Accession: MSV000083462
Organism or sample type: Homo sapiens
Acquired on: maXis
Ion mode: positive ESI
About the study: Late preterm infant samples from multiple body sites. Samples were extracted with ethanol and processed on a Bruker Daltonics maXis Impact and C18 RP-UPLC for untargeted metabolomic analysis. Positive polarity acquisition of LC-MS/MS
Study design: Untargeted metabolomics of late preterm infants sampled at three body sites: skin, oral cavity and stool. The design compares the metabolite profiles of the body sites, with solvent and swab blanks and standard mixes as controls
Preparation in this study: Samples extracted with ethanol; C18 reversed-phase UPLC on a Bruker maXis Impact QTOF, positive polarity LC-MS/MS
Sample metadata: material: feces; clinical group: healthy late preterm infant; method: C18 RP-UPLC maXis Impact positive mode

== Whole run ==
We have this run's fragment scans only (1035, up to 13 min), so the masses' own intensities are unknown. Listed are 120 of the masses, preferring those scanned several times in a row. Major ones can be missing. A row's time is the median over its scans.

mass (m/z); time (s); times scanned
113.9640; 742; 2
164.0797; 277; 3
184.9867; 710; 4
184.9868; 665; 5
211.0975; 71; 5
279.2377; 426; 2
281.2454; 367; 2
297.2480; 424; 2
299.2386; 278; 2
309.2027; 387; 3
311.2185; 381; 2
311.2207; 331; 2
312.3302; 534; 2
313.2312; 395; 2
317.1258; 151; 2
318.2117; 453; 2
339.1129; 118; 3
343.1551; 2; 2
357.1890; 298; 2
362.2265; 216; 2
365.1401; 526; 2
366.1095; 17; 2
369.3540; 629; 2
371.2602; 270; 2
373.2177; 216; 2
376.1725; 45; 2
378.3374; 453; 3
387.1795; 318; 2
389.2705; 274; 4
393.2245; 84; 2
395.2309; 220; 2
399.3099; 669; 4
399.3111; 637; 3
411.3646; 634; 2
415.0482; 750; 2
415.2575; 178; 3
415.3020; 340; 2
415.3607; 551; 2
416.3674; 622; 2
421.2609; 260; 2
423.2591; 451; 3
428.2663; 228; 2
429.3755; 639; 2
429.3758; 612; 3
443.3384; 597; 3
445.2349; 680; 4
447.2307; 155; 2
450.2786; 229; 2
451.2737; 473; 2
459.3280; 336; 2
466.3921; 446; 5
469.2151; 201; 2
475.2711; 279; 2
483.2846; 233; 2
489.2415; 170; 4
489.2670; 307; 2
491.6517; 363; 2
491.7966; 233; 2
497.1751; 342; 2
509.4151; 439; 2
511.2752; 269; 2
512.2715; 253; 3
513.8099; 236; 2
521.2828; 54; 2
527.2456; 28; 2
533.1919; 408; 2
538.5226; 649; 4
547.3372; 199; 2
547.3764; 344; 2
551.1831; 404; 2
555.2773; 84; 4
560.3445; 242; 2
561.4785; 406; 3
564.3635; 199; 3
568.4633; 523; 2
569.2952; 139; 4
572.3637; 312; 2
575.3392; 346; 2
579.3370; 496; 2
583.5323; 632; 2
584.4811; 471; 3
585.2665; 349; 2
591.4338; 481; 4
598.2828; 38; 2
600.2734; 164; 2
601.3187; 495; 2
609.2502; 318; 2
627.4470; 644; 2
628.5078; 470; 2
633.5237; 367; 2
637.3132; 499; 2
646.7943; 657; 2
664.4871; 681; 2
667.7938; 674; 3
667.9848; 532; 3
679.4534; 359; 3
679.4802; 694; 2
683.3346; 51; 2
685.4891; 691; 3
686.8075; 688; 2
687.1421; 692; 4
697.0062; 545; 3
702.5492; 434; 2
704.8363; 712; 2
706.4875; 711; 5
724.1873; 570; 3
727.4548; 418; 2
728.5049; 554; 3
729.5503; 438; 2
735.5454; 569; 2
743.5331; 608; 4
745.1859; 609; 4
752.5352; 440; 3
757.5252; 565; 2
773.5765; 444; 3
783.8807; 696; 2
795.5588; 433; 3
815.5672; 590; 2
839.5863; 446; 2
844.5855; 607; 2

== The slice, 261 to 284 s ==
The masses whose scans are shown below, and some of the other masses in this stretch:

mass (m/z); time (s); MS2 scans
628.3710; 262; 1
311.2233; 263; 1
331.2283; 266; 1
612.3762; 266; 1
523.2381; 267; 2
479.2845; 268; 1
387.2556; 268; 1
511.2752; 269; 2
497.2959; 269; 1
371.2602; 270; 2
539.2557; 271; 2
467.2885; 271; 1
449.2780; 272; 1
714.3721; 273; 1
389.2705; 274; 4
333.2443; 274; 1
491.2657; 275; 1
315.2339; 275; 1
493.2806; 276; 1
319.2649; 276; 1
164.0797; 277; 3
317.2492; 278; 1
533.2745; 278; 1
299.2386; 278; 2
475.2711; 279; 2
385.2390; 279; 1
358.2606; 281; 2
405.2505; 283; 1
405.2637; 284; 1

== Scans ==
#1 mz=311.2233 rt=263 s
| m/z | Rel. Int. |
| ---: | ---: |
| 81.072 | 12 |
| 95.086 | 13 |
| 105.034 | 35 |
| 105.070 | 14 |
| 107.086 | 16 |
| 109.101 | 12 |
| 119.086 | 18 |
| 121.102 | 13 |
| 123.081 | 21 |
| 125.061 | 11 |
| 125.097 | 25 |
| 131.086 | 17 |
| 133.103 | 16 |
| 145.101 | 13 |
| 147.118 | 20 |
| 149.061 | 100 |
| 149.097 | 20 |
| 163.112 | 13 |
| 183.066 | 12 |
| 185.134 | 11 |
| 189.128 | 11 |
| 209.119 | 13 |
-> Tentative composition C18H31O4+. Confidence 0.72.
Assigned peaks: m/z 81.072 C6H9+; m/z 95.086 C7H11+; m/z 105.034 C7H5O+; m/z 105.070 C8H9+; m/z 107.086 C8H11+; m/z 109.101 C8H13+; m/z 119.086 C9H11+; m/z 121.102 C9H13+; m/z 123.081 C8H11O+; m/z 125.061 C7H9O2+; m/z 125.097 C8H13O+; m/z 131.086 C10H11+; m/z 133.103 C10H13+; m/z 145.101 C11H13+; m/z 147.118 C11H15+; m/z 149.061 C9H9O2+; m/z 149.097 C10H13O+; m/z 163.112 C11H15O+; m/z 183.066 C9H11O4+; m/z 209.119 C12H17O3+

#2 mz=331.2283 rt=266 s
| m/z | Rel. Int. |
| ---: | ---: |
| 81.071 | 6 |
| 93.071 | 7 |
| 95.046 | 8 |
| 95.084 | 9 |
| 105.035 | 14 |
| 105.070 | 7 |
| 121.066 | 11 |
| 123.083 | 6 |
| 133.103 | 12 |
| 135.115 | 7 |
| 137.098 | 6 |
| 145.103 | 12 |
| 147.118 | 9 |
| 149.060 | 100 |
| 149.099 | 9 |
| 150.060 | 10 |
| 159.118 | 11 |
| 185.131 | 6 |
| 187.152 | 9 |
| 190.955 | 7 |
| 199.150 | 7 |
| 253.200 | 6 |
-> The ion is C21H31O3+. Confidence 0.98.
Assigned peaks: m/z 81.071 C6H9+; m/z 93.071 C7H9+; m/z 95.084 C7H11+; m/z 105.035 C7H5O+; m/z 105.070 C8H9+; m/z 121.066 C8H9O+; m/z 133.103 C10H13+; m/z 137.098 C9H13O+; m/z 145.103 C11H13+; m/z 147.118 C11H15+; m/z 149.060 C9H9O2+; m/z 159.118 C12H15+; m/z 185.131 C14H17+; m/z 199.150 C15H19+

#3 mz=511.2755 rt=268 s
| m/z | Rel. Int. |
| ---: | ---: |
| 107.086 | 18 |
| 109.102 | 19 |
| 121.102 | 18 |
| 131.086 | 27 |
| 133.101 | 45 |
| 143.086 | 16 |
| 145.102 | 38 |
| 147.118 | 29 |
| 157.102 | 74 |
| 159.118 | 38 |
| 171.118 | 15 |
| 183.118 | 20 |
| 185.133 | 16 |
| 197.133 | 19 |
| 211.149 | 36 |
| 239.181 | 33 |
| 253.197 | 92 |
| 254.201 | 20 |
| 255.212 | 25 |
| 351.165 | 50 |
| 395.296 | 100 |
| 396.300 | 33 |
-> Likely formula C27H42O7S ([M+H]+, ion C27H43O7S+). Confidence 0.75. Likely class: Steroids and steroid derivatives.
Assigned peaks: m/z 107.086 C8H11+; m/z 109.102 C8H13+; m/z 121.102 C9H13+; m/z 131.086 C10H11+; m/z 133.101 C10H13+; m/z 143.086 C11H11+; m/z 145.102 C11H13+; m/z 147.118 C11H15+; m/z 157.102 C12H13+; m/z 159.118 C12H15+; m/z 171.118 C13H15+; m/z 183.118 C14H15+; m/z 185.133 C14H17+; m/z 197.133 C15H17+; m/z 211.149 C16H19+; m/z 255.212 C19H27+; m/z 351.165 C19H27O4S+; m/z 395.296 C24H43O2S+

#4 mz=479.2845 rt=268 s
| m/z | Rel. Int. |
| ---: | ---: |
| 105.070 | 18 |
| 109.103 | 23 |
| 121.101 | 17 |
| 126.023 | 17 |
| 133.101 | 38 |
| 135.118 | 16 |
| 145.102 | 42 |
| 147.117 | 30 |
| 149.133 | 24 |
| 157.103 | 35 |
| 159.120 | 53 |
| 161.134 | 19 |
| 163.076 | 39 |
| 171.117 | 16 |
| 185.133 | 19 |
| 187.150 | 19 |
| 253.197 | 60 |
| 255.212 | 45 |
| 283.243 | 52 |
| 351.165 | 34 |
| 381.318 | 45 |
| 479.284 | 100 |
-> By mass alone: 109.103 C8H13+. Formula candidates: C27H43O5S+ 0.30. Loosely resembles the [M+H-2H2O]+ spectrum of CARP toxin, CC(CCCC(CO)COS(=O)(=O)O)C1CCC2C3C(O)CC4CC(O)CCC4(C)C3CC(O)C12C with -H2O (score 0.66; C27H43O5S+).

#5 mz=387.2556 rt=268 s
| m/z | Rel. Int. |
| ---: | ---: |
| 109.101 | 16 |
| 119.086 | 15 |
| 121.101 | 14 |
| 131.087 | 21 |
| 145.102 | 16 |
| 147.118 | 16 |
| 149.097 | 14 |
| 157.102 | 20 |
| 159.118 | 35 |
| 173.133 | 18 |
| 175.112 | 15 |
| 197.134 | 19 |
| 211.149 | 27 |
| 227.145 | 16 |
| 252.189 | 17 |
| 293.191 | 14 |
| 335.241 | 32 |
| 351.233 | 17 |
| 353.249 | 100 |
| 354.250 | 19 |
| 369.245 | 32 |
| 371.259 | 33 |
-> The ion is C24H35O4+. Confidence 0.94. Likely class: Steroids and steroid derivatives. A better scan would help confirm this.
Assigned peaks: m/z 109.101 C8H13+; m/z 119.086 C9H11+; m/z 121.101 C9H13+; m/z 131.087 C10H11+; m/z 145.102 C11H13+; m/z 147.118 C11H15+; m/z 149.097 C10H13O+; m/z 157.102 C12H13+; m/z 159.118 C12H15+; m/z 173.133 C13H17+; m/z 175.112 C12H15O+; m/z 197.134 C15H17+; m/z 211.149 C16H19+; m/z 227.145 C16H19O+; m/z 293.191 C21H25O+; m/z 351.233 C24H31O2+ (loss of 2 H2O); m/z 369.245 C24H33O3+ (loss of H2O)

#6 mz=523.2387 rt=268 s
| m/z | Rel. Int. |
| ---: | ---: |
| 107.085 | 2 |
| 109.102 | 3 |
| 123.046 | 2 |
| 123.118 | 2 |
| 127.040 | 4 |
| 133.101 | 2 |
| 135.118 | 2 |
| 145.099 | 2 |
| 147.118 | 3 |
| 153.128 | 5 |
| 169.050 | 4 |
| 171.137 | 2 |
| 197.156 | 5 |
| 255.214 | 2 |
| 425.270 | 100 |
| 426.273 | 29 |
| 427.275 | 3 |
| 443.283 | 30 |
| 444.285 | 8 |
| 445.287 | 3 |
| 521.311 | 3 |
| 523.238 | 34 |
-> Precursor loses SO3 to 443.283. Formula candidates: C27H41O6P2+ 0.38.

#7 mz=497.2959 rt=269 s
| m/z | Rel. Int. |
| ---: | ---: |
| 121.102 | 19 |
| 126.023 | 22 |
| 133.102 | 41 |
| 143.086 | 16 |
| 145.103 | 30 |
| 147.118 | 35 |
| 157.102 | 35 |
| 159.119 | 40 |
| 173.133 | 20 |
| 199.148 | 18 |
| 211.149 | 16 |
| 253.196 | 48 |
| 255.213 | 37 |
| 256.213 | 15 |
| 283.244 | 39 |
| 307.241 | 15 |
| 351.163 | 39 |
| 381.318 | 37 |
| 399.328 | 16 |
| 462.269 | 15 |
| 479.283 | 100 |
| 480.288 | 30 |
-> The ion is C27H45O6S+. A better scan would help confirm this. Confidence 0.92.
Assigned peaks: m/z 121.102 C9H13+; m/z 133.102 C10H13+; m/z 143.086 C11H11+; m/z 147.118 C11H15+; m/z 157.102 C12H13+; m/z 159.119 C12H15+; m/z 173.133 C13H17+; m/z 199.148 C15H19+; m/z 211.149 C16H19+; m/z 253.196 C19H25+; m/z 351.163 C19H27O4S+; m/z 381.318 C24H45OS+; m/z 399.328 C27H43O2+ (loss of H2O4S); m/z 479.283 C27H43O5S+ (loss of H2O)

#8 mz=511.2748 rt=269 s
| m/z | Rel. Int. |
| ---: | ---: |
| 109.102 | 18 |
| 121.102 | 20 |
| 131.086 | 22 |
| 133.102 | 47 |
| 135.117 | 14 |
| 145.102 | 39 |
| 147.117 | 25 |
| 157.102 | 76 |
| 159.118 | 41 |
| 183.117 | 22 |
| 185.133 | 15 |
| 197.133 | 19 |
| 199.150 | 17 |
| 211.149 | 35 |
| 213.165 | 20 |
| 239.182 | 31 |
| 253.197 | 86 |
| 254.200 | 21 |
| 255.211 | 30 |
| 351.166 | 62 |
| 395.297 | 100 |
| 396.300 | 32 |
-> Likely formula C27H42O7S ([M+H]+, ion C27H43O7S+). Confidence 0.75. Likely class: Steroids and steroid derivatives.
Assigned peaks: m/z 109.102 C8H13+; m/z 121.102 C9H13+; m/z 131.086 C10H11+; m/z 133.102 C10H13+; m/z 135.117 C10H15+; m/z 145.102 C11H13+; m/z 147.117 C11H15+; m/z 157.102 C12H13+; m/z 159.118 C12H15+; m/z 183.117 C14H15+; m/z 185.133 C14H17+; m/z 197.133 C15H17+; m/z 199.150 C15H19+; m/z 211.149 C16H19+; m/z 213.165 C16H21+; m/z 255.211 C19H27+; m/z 351.166 C19H27O4S+; m/z 395.297 C24H43O2S+

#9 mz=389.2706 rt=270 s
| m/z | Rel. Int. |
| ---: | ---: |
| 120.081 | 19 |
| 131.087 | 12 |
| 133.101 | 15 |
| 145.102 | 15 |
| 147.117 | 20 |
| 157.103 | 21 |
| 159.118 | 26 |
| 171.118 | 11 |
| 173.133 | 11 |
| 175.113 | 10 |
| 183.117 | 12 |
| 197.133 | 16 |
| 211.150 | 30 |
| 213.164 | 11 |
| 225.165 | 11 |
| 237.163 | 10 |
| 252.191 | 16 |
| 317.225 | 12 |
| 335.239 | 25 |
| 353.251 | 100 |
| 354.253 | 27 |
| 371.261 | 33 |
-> [M+H-2H2O]+, C24H40O6, C12(C)CCC(O)CC1C(O)C(O)C1C2CC(O)C2(C)C(C(C)CCC(=O)O)CCC12, 3alpha,6beta,7beta,12alpha-Tetrahydroxy-5beta-cholan-24-oic Acid [level 2]. Compound class: Lipids and lipid-like molecules > Steroids and steroid derivatives.
Assigned peaks: m/z 131.087 C10H11+; m/z 133.101 C10H13+; m/z 145.102 C11H13+; m/z 147.117 C11H15+; m/z 157.103 C12H13+; m/z 159.118 C12H15+; m/z 171.118 C13H15+; m/z 173.133 C13H17+; m/z 175.113 C12H15O+; m/z 183.117 C14H15+; m/z 197.133 C15H17+; m/z 211.150 C16H19+; m/z 213.164 C16H21+; m/z 225.165 C17H21+; m/z 317.225 C24H29+; m/z 335.239 C24H31O+ (loss of 3 H2O); m/z 353.251 C24H33O2+ (loss of 2 H2O); m/z 371.261 C24H35O3+ (loss of H2O)

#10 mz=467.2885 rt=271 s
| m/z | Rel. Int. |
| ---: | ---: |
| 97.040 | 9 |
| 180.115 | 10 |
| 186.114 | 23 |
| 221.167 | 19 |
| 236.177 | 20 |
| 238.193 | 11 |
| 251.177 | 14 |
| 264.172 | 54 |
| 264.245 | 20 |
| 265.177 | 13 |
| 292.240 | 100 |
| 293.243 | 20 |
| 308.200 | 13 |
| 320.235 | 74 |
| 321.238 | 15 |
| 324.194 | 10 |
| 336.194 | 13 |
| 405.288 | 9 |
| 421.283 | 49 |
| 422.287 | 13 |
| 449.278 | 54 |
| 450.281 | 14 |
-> Tentative composition C23H39N4O6+. Confidence 0.56.
Assigned peaks: m/z 97.040 C4H5N2O+; m/z 180.115 C9H14N3O+; m/z 186.114 C9H16NO3+; m/z 221.167 C13H21N2O+; m/z 236.177 C13H22N3O+; m/z 238.193 C13H24N3O+; m/z 251.177 C14H23N2O2+; m/z 264.172 C14H22N3O2+; m/z 264.245 C16H30N3+; m/z 292.240 C17H30N3O+; m/z 320.235 C18H30N3O2+; m/z 405.288 C22H37N4O3+ (loss of CH2O3); m/z 421.283 C22H37N4O4+ (loss of CH2O2); m/z 449.278 C23H37N4O5+ (loss of H2O)

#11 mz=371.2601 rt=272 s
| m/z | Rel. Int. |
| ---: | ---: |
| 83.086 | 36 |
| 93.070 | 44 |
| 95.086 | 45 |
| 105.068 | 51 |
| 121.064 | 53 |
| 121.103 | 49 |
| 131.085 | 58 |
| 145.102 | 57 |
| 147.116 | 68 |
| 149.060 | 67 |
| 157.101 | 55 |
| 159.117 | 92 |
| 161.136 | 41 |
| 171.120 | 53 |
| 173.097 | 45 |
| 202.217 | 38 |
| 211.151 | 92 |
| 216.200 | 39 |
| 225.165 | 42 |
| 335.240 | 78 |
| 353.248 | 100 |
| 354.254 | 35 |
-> Tentative composition C24H35O3+. Confidence 0.75. Likely class: Steroids and steroid derivatives.
Assigned peaks: m/z 83.086 C6H11+; m/z 93.070 C7H9+; m/z 95.086 C7H11+; m/z 105.068 C8H9+; m/z 121.064 C8H9O+; m/z 121.103 C9H13+; m/z 131.085 C10H11+; m/z 145.102 C11H13+; m/z 147.116 C11H15+; m/z 149.060 C9H9O2+; m/z 157.101 C12H13+; m/z 159.117 C12H15+; m/z 173.097 C12H13O+; m/z 225.165 C17H21+; m/z 335.240 C24H31O+ (loss of 2 H2O); m/z 353.248 C24H33O2+ (loss of H2O)

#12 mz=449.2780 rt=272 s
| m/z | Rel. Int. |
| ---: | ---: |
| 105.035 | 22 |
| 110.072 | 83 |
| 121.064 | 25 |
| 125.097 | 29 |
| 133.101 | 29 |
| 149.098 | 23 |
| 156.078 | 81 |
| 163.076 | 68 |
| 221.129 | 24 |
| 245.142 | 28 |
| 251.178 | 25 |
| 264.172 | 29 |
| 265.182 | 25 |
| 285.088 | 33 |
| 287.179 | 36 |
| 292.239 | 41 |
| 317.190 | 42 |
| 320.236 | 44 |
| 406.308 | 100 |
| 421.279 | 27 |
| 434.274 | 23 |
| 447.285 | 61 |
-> Tentative composition C23H37N4O5+. A better scan would help confirm this. Confidence 0.75.
Assigned peaks: m/z 105.035 C7H5O+; m/z 110.072 C5H8N3+; m/z 121.064 C8H9O+; m/z 125.097 C8H13O+; m/z 133.101 C10H13+; m/z 149.098 C10H13O+; m/z 156.078 C6H10N3O2+; m/z 163.076 C10H11O2+; m/z 221.129 C12H17N2O2+; m/z 264.172 C14H22N3O2+; m/z 265.182 C16H25O3+; m/z 292.239 C17H30N3O+; m/z 320.236 C18H30N3O2+; m/z 421.279 C22H37N4O4+ (loss of CO)

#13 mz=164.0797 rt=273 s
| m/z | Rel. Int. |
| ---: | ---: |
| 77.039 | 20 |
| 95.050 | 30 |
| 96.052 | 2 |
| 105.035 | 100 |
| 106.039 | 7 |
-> The ion is C10H11O2+. The selected precursor is its M+1 isotope peak. Confidence 0.97.

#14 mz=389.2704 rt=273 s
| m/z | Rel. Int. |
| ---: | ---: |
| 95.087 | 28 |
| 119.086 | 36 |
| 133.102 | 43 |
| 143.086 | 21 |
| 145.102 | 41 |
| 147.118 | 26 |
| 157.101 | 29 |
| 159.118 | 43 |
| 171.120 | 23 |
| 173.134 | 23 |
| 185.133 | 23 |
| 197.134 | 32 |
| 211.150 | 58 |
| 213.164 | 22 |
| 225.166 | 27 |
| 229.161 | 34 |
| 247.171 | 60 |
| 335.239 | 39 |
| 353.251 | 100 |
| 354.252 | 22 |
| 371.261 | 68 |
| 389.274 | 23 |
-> Likely formula C24H40O6 ([M+H-2H2O]+, ion C24H37O4+). Confidence 0.81. Likely class: Steroids and steroid derivatives.
Assigned peaks: m/z 95.087 C7H11+; m/z 119.086 C9H11+; m/z 133.102 C10H13+; m/z 143.086 C11H11+; m/z 145.102 C11H13+; m/z 147.118 C11H15+; m/z 157.101 C12H13+; m/z 159.118 C12H15+; m/z 171.120 C13H15+; m/z 173.134 C13H17+; m/z 185.133 C14H17+; m/z 197.134 C15H17+; m/z 211.150 C16H19+; m/z 213.164 C16H21+; m/z 225.166 C17H21+; m/z 229.161 C16H21O+; m/z 247.171 C16H23O2+; m/z 335.239 C24H31O+ (loss of 3 H2O); m/z 353.251 C24H33O2+ (loss of 2 H2O); m/z 371.261 C24H35O3+ (loss of H2O); m/z 389.274 C24H37O4+ (precursor)
Ranked candidates: 3beta,7alpha,12alpha-Trihydroxychol-5-en-24-oic Acid, CC(CCC(=O)O)C1CCC2C3C(O)C=C4CC(O)CCC4(C)C3CC(O)C12C as [M+H-H2O]+, p=11%; CC(CCC(=O)O)C1CCC2C3C(O)C(O)C4CC(O)CCC4(C)C3CC(O)C12C as [M+H-2H2O]+, p=5%; CC(CCC(=O)O)C1CCC2C3C(=O)C(O)C4CC(O)CCC4(C)C3CCC12C as [M+H-H2O]+, p=4%; other, p=80%

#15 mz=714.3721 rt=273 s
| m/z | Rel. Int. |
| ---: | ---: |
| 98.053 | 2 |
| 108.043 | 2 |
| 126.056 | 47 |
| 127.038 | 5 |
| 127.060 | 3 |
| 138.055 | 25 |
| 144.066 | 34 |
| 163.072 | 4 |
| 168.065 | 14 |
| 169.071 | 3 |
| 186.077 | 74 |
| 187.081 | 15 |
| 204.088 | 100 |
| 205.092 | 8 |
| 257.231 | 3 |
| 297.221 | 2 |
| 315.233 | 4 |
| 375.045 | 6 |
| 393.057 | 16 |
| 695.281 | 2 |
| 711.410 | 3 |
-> Likely formula C35H55NO14 ([M+H]+, ion C35H56NO14+). Confidence 0.84.
Assigned peaks: m/z 126.056 C6H8NO2+; m/z 127.038 C6H7O3+; m/z 138.055 C7H8NO2+; m/z 144.066 C6H10NO3+; m/z 168.065 C8H10NO3+; m/z 186.077 C8H12NO4+; m/z 204.088 C8H14NO5+; m/z 315.233 C21H31O2+

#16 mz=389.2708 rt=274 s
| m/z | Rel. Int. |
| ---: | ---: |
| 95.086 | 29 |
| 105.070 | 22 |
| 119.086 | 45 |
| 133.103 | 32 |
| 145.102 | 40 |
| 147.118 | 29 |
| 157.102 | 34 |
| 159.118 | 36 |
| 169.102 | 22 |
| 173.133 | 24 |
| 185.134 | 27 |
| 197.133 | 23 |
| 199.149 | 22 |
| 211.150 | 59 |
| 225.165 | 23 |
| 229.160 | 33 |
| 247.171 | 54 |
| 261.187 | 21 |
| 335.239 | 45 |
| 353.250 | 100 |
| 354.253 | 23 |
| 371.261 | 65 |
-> Likely formula C24H40O6 ([M+H-2H2O]+, ion C24H37O4+). Confidence 0.82. Likely class: Steroids and steroid derivatives.
Assigned peaks: m/z 95.086 C7H11+; m/z 105.070 C8H9+; m/z 119.086 C9H11+; m/z 133.103 C10H13+; m/z 145.102 C11H13+; m/z 147.118 C11H15+; m/z 157.102 C12H13+; m/z 159.118 C12H15+; m/z 169.102 C13H13+; m/z 173.133 C13H17+; m/z 185.134 C14H17+; m/z 197.133 C15H17+; m/z 199.149 C15H19+; m/z 211.150 C16H19+; m/z 225.165 C17H21+; m/z 229.160 C16H21O+; m/z 247.171 C16H23O2+; m/z 261.187 C17H25O2+; m/z 335.239 C24H31O+ (loss of 3 H2O); m/z 353.250 C24H33O2+ (loss of 2 H2O); m/z 371.261 C24H35O3+ (loss of H2O)
Ranked candidates: 3beta,7alpha,12alpha-Trihydroxychol-5-en-24-oic Acid, CC(CCC(=O)O)C1CCC2C3C(O)C=C4CC(O)CCC4(C)C3CC(O)C12C as [M+H-H2O]+, p=11%; CC(CCC(=O)O)C1CCC2C3C(O)C(O)C4CC(O)CCC4(C)C3CC(O)C12C as [M+H-2H2O]+, p=5%; CC(CCC(=O)O)C1CCC2C3C(=O)C(O)C4CC(O)CCC4(C)C3CCC12C as [M+H-H2O]+, p=4%; other, p=80%

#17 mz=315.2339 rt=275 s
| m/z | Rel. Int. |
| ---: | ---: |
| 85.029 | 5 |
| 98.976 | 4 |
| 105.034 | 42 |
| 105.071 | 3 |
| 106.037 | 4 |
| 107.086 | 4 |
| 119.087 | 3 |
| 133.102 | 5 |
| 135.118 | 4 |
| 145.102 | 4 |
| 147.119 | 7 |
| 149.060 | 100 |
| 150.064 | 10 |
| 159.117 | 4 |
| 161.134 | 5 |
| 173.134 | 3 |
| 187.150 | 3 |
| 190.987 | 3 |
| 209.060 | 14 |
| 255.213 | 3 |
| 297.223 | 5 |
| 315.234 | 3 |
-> Tentative composition C21H31O2+. Confidence 0.71.
Assigned peaks: m/z 85.029 C4H5O2+; m/z 105.034 C7H5O+; m/z 133.102 C10H13+; m/z 147.119 C11H15+; m/z 149.060 C9H9O2+; m/z 159.117 C12H15+; m/z 161.134 C12H17+; m/z 297.223 C21H29O+ (loss of H2O); m/z 315.234 C21H31O2+ (precursor)

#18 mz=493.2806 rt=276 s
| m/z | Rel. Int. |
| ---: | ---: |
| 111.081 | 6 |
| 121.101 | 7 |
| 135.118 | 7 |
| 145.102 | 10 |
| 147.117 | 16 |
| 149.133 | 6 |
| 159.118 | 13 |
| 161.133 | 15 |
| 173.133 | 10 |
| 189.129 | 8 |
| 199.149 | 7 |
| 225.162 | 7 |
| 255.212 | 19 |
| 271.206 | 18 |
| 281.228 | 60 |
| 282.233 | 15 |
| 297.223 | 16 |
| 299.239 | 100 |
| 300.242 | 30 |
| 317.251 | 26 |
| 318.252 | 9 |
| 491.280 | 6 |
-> Tentative composition C27H41O8+. Confidence 0.73. Likely class: Steroids and steroid derivatives.
Assigned peaks: m/z 111.081 C7H11O+; m/z 121.101 C9H13+; m/z 135.118 C10H15+; m/z 145.102 C11H13+; m/z 147.117 C11H15+; m/z 149.133 C11H17+; m/z 159.118 C12H15+; m/z 161.133 C12H17+; m/z 173.133 C13H17+; m/z 189.129 C13H17O+; m/z 199.149 C15H19+; m/z 255.212 C19H27+; m/z 271.206 C19H27O+; m/z 281.228 C21H29+; m/z 297.223 C21H29O+; m/z 299.239 C21H31O+; m/z 317.251 C21H33O2+
Ranked candidates: CC(=O)C1CCC2C3CC=C4CC(OC5OC(C(=O)O)C(O)C(O)C5O)CCC4(C)C3CCC12C as [M+H]+ (in silico), p=9%; 17alpha-hydroxypregnanolone glucuronide, CC(=O)C1(O)CCC2C3CCC4CC(OC5OC(C(=O)O)C(O)C(O)C5O)CCC4(C)C3CCC21C as [M+H-H2O]+, p=3%; other, p=88%

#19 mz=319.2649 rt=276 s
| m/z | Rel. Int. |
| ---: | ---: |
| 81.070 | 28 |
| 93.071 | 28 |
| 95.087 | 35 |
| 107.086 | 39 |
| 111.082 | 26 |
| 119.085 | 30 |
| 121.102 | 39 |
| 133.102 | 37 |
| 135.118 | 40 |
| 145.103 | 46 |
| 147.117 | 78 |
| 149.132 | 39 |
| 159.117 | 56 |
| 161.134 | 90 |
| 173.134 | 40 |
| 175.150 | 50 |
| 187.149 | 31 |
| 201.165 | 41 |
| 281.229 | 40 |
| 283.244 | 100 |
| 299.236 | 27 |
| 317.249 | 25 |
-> [M+H]+ of C21H34O2; a weak lead is 3alpha-hydroxy-5alpha-pregnan-20-one, CC(=O)C1CCC2C3CCC4CC(O)CCC4(C)C3CCC12C or something close to it. Confidence 0.51. Likely class: Steroids and steroid derivatives.
Assigned peaks: m/z 81.070 C6H9+; m/z 93.071 C7H9+; m/z 95.087 C7H11+; m/z 107.086 C8H11+; m/z 111.082 C7H11O+; m/z 119.085 C9H11+; m/z 121.102 C9H13+; m/z 133.102 C10H13+; m/z 135.118 C10H15+; m/z 145.103 C11H13+; m/z 147.117 C11H15+; m/z 149.132 C11H17+; m/z 159.117 C12H15+; m/z 161.134 C12H17+; m/z 173.134 C13H17+; m/z 175.150 C13H19+; m/z 187.149 C14H19+; m/z 201.165 C15H21+; m/z 283.244 C21H31+ (loss of 2 H2O)
Ranked candidates for C21H34O2 [M+H]+: 3alpha-hydroxy-5alpha-pregnan-20-one, CC(=O)C1CCC2C3CCC4CC(O)CCC4(C)C3CCC12C, p=16%; CC(=O)C1CCC2C3CCC4CC(C)(O)CCC4C3CCC12C, p=6%; CC(=O)C1CCC2C3CCC4(C)CC(O)CCC4C3CCC12C, p=4%; CC=C1CCC2C3CCC4CC(O)CCC4(C)C3C(O)CC12C, p=3%; other, p=71%

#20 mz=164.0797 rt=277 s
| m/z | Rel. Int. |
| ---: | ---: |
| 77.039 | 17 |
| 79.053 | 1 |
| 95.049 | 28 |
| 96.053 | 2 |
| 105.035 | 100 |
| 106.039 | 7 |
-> Likely formula C10H10O2 ([M+H]+, ion C10H11O2+). The selected precursor is its M+1 isotope peak. Confidence 0.91.

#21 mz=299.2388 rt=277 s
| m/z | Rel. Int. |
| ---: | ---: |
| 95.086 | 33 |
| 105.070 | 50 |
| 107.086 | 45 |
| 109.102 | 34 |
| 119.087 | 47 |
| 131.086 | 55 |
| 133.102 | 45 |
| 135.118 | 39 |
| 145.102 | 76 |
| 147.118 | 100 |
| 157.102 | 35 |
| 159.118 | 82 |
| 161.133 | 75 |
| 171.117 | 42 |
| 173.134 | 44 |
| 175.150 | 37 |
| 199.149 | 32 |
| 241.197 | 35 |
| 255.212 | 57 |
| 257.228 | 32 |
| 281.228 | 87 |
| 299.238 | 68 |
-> The ion is C21H31O+. Confidence 1.00. Likely class: Steroids and steroid derivatives.
Assigned peaks: m/z 95.086 C7H11+; m/z 105.070 C8H9+; m/z 107.086 C8H11+; m/z 109.102 C8H13+; m/z 119.087 C9H11+; m/z 131.086 C10H11+; m/z 133.102 C10H13+; m/z 135.118 C10H15+; m/z 145.102 C11H13+; m/z 147.118 C11H15+; m/z 157.102 C12H13+; m/z 159.118 C12H15+; m/z 161.133 C12H17+; m/z 171.117 C13H15+; m/z 173.134 C13H17+; m/z 175.150 C13H19+; m/z 199.149 C15H19+; m/z 241.197 C18H25+ (loss of C3H6O); m/z 255.212 C19H27+ (loss of C2H4O); m/z 257.228 C19H29+ (loss of C2H2O); m/z 281.228 C21H29+ (loss of H2O); m/z 299.238 C21H31O+ (precursor)

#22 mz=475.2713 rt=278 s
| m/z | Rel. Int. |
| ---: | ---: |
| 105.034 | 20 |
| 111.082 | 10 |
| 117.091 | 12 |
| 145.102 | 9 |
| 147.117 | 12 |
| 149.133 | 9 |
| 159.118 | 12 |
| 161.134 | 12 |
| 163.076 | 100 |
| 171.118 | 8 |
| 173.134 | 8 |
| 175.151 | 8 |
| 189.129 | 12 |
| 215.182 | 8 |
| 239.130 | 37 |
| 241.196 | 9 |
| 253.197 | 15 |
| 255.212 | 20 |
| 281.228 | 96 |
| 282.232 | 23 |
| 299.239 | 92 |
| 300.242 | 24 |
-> Tentative composition C27H39O7+. Confidence 0.68. Likely class: Steroids and steroid derivatives.
Assigned peaks: m/z 105.034 C7H5O+; m/z 111.082 C7H11O+; m/z 117.091 C6H13O2+; m/z 145.102 C11H13+; m/z 147.117 C11H15+; m/z 149.133 C11H17+; m/z 159.118 C12H15+; m/z 161.134 C12H17+; m/z 163.076 C10H11O2+; m/z 171.118 C13H15+; m/z 173.134 C13H17+; m/z 175.151 C13H19+; m/z 189.129 C13H17O+; m/z 215.182 C16H23+; m/z 239.130 C13H19O4+; m/z 241.196 C18H25+; m/z 253.197 C19H25+; m/z 255.212 C19H27+; m/z 281.228 C21H29+; m/z 299.239 C21H31O+

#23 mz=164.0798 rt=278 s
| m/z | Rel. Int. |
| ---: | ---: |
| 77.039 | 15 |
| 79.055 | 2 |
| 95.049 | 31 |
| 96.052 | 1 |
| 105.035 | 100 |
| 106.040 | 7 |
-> Likely formula C10H10O2 ([M+H]+, ion C10H11O2+). The selected precursor is its M+1 isotope peak. Confidence 0.90.

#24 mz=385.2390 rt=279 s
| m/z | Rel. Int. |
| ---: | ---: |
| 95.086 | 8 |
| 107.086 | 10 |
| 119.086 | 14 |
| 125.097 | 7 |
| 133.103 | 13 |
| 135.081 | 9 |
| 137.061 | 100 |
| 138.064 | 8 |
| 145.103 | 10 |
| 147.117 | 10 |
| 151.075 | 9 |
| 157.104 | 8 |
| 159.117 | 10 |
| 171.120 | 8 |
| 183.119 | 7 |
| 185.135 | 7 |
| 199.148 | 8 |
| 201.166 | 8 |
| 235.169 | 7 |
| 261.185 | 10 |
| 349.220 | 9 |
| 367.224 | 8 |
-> Formula candidates: C24H33O4+ 0.67. Assuming C24H33O4+: fragments: 367.224 C24H31O3+, 349.220 C24H29O2+, 261.185 C17H25O2+, 235.169 C15H23O2+, 201.166 C15H21+, 199.148 C15H19+, 185.135 C14H17+, 183.119 C14H15+, 159.117 C12H15+, 151.075 C9H11O2+, 147.117 C11H15+, 145.103 C11H13+, 137.061 C8H9O2+, 135.081 C9H11O+, 133.103 C10H13+, 125.097 C8H13O+, 119.086 C9H11+, 107.086 C8H11+, 95.086 C7H11+.

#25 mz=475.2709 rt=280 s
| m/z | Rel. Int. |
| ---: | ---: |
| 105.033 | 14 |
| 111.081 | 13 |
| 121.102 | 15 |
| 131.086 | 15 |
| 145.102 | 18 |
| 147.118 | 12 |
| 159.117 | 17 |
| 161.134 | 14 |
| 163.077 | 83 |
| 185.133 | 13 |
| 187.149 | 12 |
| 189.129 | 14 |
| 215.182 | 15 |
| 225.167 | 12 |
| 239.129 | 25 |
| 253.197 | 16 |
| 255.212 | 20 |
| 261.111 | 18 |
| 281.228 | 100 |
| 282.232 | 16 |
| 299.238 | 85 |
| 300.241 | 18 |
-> Tentative composition C27H39O7+. Confidence 0.68. Likely class: Steroids and steroid derivatives.
Assigned peaks: m/z 105.033 C7H5O+; m/z 111.081 C7H11O+; m/z 121.102 C9H13+; m/z 131.086 C10H11+; m/z 145.102 C11H13+; m/z 147.118 C11H15+; m/z 159.117 C12H15+; m/z 161.134 C12H17+; m/z 163.077 C10H11O2+; m/z 185.133 C14H17+; m/z 187.149 C14H19+; m/z 189.129 C13H17O+; m/z 215.182 C16H23+; m/z 225.167 C17H21+; m/z 239.129 C13H19O4+; m/z 253.197 C19H25+; m/z 255.212 C19H27+; m/z 261.111 C15H17O4+; m/z 281.228 C21H29+; m/z 299.238 C21H31O+

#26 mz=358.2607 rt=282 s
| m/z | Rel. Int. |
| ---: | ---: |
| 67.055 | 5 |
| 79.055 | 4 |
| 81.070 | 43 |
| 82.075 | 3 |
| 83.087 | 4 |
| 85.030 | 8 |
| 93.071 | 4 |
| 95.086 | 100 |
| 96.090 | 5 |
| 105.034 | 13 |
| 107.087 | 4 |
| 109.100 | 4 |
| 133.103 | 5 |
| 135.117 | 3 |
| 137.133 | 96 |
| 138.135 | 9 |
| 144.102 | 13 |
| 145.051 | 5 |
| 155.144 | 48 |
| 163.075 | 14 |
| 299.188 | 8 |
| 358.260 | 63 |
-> Likely formula C19H35NO5 ([M+H]+, ion C19H36NO5+). Confidence 0.78.
Assigned peaks: m/z 67.055 C5H7+; m/z 81.070 C6H9+; m/z 85.030 C4H5O2+; m/z 95.086 C7H11+; m/z 105.034 C7H5O+; m/z 133.103 C10H13+; m/z 137.133 C10H17+; m/z 144.102 C7H14NO2+; m/z 145.051 C6H9O4+; m/z 155.144 C10H19O+; m/z 163.075 C10H11O2+; m/z 299.188 C16H27O5+ (loss of C3H9N); m/z 358.260 C19H36NO5+ (precursor)

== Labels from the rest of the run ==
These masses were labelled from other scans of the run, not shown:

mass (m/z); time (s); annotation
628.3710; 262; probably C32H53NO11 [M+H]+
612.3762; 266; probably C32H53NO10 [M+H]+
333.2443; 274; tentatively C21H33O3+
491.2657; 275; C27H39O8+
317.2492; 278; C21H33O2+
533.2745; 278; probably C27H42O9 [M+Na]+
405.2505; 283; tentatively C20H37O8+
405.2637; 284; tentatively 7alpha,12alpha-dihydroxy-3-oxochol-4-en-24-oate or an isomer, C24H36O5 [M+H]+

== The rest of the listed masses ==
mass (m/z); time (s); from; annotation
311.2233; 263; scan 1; tentatively C18H31O4+
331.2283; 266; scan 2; C21H31O3+
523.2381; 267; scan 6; no label
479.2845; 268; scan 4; no label
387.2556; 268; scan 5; probably C24H35O4+
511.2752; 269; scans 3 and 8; probably C27H42O7S [M+H]+
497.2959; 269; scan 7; probably C27H45O6S+
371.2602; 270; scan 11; tentatively C24H35O3+
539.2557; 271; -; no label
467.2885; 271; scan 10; tentatively C23H39N4O6+
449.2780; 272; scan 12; tentatively C23H37N4O5+
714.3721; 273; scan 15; probably C35H55NO14 [M+H]+
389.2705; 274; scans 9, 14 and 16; putatively 3alpha,6beta,7beta,12alpha-Tetrahydroxy-5beta-cholan-24-oic Acid, C24H40O6 [M+H-2H2O]+
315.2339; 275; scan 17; tentatively C21H31O2+
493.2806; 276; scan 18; tentatively C27H41O8+
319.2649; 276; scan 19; tentatively 3alpha-hydroxy-5alpha-pregnan-20-one or an isomer, C21H34O2 [M+H]+
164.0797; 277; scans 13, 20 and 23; perhaps an isotope peak of C10H11O2+
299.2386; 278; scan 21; C21H31O+
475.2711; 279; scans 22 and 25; tentatively C27H39O7+
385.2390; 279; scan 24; no label
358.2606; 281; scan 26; probably C19H35NO5 [M+H]+